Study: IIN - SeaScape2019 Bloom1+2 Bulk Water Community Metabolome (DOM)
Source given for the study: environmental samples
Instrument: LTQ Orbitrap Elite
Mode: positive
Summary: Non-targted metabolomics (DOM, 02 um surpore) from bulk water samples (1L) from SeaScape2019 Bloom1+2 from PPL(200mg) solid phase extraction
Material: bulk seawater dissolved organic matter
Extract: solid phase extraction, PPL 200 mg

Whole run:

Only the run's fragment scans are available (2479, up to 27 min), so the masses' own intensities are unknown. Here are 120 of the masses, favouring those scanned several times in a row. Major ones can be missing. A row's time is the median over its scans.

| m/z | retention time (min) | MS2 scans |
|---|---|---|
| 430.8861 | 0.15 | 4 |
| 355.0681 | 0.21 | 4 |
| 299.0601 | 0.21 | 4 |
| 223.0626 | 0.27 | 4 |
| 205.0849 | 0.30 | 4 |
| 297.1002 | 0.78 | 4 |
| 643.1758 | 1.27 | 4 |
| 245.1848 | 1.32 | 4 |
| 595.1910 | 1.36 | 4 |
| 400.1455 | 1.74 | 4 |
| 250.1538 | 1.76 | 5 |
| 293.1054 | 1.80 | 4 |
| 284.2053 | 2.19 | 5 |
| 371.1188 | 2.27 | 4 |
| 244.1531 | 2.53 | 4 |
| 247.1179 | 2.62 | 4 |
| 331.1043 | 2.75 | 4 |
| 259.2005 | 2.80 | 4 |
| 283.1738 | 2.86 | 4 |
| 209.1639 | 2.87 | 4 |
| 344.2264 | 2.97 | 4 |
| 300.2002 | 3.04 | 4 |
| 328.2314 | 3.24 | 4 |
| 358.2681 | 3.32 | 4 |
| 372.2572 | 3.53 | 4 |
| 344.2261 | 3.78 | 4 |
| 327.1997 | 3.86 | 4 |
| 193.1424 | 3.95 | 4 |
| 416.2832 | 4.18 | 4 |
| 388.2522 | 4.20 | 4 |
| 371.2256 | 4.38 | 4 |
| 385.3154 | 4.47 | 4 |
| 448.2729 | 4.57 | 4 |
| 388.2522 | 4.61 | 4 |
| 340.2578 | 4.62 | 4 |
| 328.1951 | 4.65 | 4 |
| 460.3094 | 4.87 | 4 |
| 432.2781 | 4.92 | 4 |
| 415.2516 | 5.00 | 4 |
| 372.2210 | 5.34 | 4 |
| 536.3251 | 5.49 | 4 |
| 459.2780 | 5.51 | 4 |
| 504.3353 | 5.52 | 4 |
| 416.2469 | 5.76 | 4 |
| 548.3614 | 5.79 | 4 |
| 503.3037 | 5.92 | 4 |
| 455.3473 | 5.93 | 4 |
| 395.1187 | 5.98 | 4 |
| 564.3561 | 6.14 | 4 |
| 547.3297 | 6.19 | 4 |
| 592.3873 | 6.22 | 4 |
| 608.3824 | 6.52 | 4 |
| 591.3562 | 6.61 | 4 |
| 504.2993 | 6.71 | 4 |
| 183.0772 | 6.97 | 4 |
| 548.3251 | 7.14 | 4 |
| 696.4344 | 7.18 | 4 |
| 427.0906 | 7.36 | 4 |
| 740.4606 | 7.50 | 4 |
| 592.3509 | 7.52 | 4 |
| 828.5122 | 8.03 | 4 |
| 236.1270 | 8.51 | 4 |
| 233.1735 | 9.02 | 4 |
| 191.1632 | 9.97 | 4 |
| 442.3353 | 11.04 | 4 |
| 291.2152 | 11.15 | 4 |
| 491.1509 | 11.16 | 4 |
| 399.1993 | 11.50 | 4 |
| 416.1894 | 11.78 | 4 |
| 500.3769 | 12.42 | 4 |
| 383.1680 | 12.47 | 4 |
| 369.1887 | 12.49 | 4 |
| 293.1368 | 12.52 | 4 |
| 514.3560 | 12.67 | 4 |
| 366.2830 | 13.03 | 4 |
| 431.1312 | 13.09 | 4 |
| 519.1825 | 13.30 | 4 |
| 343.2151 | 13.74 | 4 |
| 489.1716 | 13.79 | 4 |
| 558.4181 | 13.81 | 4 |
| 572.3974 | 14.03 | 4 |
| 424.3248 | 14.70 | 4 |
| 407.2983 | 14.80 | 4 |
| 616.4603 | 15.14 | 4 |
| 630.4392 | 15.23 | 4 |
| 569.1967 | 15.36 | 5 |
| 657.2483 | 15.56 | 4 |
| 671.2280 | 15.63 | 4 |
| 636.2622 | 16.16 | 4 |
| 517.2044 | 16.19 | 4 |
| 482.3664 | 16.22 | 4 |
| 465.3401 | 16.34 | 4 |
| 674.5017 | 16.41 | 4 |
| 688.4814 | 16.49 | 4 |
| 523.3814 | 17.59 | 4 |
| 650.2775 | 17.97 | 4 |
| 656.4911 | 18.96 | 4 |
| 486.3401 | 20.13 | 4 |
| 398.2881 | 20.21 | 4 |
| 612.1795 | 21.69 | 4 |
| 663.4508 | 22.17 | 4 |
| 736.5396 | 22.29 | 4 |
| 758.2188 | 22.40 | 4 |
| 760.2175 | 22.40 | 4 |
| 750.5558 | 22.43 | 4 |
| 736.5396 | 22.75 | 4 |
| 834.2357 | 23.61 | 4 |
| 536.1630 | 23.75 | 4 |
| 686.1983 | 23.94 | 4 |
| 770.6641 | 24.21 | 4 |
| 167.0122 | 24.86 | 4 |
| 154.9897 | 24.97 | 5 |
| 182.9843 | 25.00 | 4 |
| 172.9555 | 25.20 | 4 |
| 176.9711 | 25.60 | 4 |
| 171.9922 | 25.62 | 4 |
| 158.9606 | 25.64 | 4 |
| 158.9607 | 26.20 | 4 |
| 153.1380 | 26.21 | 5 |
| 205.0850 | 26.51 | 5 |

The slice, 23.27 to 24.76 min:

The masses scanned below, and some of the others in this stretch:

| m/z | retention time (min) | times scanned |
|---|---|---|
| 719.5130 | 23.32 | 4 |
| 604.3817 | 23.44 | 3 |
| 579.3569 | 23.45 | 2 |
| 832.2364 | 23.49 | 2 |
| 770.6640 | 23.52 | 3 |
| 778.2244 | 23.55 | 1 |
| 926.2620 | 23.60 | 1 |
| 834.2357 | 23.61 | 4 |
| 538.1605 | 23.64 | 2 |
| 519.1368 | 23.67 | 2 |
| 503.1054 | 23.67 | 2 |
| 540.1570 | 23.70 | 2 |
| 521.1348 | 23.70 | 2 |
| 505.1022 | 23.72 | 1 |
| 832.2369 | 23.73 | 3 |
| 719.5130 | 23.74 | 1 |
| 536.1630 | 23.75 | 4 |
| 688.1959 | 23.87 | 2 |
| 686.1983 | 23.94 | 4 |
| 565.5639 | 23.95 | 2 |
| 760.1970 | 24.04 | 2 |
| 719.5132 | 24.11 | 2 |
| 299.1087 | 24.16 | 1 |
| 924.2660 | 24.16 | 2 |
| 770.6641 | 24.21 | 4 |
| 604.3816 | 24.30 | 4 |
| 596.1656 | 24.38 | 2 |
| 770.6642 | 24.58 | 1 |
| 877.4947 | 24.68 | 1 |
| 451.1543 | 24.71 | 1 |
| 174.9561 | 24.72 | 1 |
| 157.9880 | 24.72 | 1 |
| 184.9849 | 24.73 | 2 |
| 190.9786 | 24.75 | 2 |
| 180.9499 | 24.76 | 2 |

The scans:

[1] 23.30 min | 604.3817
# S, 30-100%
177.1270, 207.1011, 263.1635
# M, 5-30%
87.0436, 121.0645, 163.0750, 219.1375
Likely Cc1cc(CCC(=O)OCCOCCOCCOC(=O)CCc2cc(C)c(O)c(C(C)(C)C)c2)cc(C(C)(C)C)c1O (C34H50O8, [M+NH4]+). Class: Benzene and substituted derivatives.
Annotated peaks: 87.0436 C4H7O2+ | 121.0645 C8H9O+ | 163.0750 C10H11O2+ | 177.1270 C12H17O+ | 207.1011 C12H15O3+ | 219.1375 C14H19O2+ | 263.1635 C16H23O3+
Possible structures for C34H50O8 [M+NH4]+ (probability): Cc1cc(CCC(=O)OCCOCCOCCOC(=O)CCc2cc(C)c(O)c(C(C)(C)C)c2)cc(C(C)(C)C)c1O, p=84% | other, p=16%

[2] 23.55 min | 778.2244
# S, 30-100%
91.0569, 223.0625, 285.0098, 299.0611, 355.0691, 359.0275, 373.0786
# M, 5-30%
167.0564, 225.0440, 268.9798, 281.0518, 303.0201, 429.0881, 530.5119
Likely siloxane background ion.

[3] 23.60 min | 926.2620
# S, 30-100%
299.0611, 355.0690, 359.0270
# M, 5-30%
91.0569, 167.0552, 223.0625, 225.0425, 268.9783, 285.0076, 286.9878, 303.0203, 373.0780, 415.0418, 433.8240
Likely siloxane background ion.

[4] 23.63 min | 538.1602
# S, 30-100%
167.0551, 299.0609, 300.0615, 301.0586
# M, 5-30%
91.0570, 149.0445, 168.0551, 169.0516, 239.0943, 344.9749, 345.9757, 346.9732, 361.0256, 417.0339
Low-mass fragments fit 168.0551 C10H6N3+, 149.0445 C5H9O5+. No confident formula. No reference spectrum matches.

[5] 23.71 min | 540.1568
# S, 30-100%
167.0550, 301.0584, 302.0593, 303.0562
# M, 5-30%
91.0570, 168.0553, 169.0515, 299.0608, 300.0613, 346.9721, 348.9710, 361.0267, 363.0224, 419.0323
Low-mass fragments fit 168.0553 C10H6N3+. No confident formula. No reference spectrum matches.

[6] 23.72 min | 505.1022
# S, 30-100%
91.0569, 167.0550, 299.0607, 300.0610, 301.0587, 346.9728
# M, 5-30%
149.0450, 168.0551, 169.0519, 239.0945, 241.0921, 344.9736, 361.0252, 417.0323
Low-mass fragments fit 168.0551 C10H6N3+, 149.0450 C6H5N4O+. No confident formula. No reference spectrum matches.

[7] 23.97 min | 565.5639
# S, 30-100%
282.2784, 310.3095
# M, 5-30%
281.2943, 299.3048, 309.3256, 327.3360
[M+H]+ of C36H72N2O2; probably N-[2-(hexadecanoylamino)ethyl]octadecanamide, CCCCCCCCCCCCCCCCCC(=O)NCCNC(=O)CCCCCCCCCCCCCCC or a near isomer. Class: Fatty Acyls.
Annotated peaks: 281.2943 C18H37N2+ | 282.2784 C18H36NO+ | 299.3048 C18H39N2O+ | 309.3256 C20H41N2+ | 310.3095 C20H40NO+ | 327.3360 C20H43N2O+

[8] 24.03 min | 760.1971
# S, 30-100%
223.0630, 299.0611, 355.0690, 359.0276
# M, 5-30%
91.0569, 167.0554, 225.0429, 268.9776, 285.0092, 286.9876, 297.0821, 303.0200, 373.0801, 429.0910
Likely siloxane background ion.

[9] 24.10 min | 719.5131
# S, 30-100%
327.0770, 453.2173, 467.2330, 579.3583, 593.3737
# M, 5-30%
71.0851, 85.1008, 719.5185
C46H72O4P+; most likely C46H71O4P as [M+H]+. No structure assigned.
Annotated peaks: 71.0851 C5H11+ | 85.1008 C6H13+ | 327.0770 C18H16O4P+ | 453.2173 C27H34O4P+ | 467.2330 C28H36O4P+ | 579.3583 C36H52O4P+ | 593.3737 C37H54O4P+ | 719.5185 C46H72O4P+ (precursor)

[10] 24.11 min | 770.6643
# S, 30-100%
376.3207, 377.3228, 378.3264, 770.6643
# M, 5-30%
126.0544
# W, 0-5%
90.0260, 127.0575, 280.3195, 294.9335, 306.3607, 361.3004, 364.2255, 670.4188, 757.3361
Low-mass fragments fit 126.0544 C6H8NO2+. No confident formula. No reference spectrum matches.

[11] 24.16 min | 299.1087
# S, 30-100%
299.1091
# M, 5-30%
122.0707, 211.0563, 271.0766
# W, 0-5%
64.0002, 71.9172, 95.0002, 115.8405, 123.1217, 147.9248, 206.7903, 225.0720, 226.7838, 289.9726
Composition C12H20NaO7+; not identified further.

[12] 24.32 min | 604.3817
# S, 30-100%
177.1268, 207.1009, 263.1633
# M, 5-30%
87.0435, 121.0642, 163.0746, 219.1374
Likely Cc1cc(CCC(=O)OCCOCCOCCOC(=O)CCc2cc(C)c(O)c(C(C)(C)C)c2)cc(C(C)(C)C)c1O (C34H50O8, [M+NH4]+). Class: Benzene and substituted derivatives.
Annotated peaks: 87.0435 C4H7O2+ | 121.0642 C8H9O+ | 163.0746 C10H11O2+ | 177.1268 C12H17O+ | 207.1009 C12H15O3+ | 219.1374 C14H19O2+ | 263.1633 C16H23O3+
Possible structures for C34H50O8 [M+NH4]+ (probability): Cc1cc(CCC(=O)OCCOCCOCCOC(=O)CCc2cc(C)c(O)c(C(C)(C)C)c2)cc(C(C)(C)C)c1O, p=84% | other, p=16%

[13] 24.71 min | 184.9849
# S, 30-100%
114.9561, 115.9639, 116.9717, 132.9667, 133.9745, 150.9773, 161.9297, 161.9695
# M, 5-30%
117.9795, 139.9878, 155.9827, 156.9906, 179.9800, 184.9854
Likely inorganic or metal-containing ion.

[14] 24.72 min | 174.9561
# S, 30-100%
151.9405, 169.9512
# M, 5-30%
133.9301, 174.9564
Likely inorganic or metal-containing ion.

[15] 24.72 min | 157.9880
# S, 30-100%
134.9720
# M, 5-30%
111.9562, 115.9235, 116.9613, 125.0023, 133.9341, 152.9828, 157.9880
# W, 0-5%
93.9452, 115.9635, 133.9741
Likely inorganic or metal-containing ion.

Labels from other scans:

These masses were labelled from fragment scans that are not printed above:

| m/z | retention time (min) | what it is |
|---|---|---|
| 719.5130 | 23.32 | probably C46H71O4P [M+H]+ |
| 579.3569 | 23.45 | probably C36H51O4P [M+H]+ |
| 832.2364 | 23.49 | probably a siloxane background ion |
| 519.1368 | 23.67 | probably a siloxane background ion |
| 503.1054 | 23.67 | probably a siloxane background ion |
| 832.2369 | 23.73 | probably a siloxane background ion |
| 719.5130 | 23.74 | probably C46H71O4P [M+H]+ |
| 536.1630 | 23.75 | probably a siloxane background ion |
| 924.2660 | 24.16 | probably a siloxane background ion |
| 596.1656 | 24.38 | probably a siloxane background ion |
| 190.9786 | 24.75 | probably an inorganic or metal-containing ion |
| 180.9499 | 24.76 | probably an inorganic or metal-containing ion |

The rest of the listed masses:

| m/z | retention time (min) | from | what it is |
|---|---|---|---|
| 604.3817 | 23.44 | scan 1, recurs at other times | likely Cc1cc(CCC(=O)OCCOCCOCCOC(=O)CCc2cc(C)c(O)c(C(C)(C)C)c2)cc(C(C)(C)C)c1O, C34H50O8 [M+NH4]+, usually a lab contaminant (perhaps background, or a peak's tail) |
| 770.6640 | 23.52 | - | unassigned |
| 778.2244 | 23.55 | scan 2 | probably a siloxane background ion |
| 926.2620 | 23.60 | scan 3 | probably a siloxane background ion |
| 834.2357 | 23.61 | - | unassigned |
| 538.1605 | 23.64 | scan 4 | unassigned |
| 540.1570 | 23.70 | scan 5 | unassigned |
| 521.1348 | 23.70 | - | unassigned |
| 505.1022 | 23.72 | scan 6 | unassigned |
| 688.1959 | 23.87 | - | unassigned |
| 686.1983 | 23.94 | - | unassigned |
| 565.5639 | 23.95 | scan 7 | likely N-[2-(hexadecanoylamino)ethyl]octadecanamide or an isomer, C36H72N2O2 [M+H]+, usually a lab contaminant |
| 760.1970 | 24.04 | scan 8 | probably a siloxane background ion |
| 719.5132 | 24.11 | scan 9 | probably C46H71O4P [M+H]+ |
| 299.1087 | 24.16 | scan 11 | probably C12H20NaO7+ |
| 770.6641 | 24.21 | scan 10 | unassigned |
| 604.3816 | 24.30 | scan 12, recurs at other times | likely Cc1cc(CCC(=O)OCCOCCOCCOC(=O)CCc2cc(C)c(O)c(C(C)(C)C)c2)cc(C(C)(C)C)c1O, C34H50O8 [M+NH4]+, usually a lab contaminant (perhaps background, or a peak's tail) |
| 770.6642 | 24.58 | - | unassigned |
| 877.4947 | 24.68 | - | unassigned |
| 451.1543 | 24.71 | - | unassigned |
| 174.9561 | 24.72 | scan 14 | probably an inorganic or metal-containing ion |
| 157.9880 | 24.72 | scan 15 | probably an inorganic or metal-containing ion |
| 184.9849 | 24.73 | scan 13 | probably an inorganic or metal-containing ion |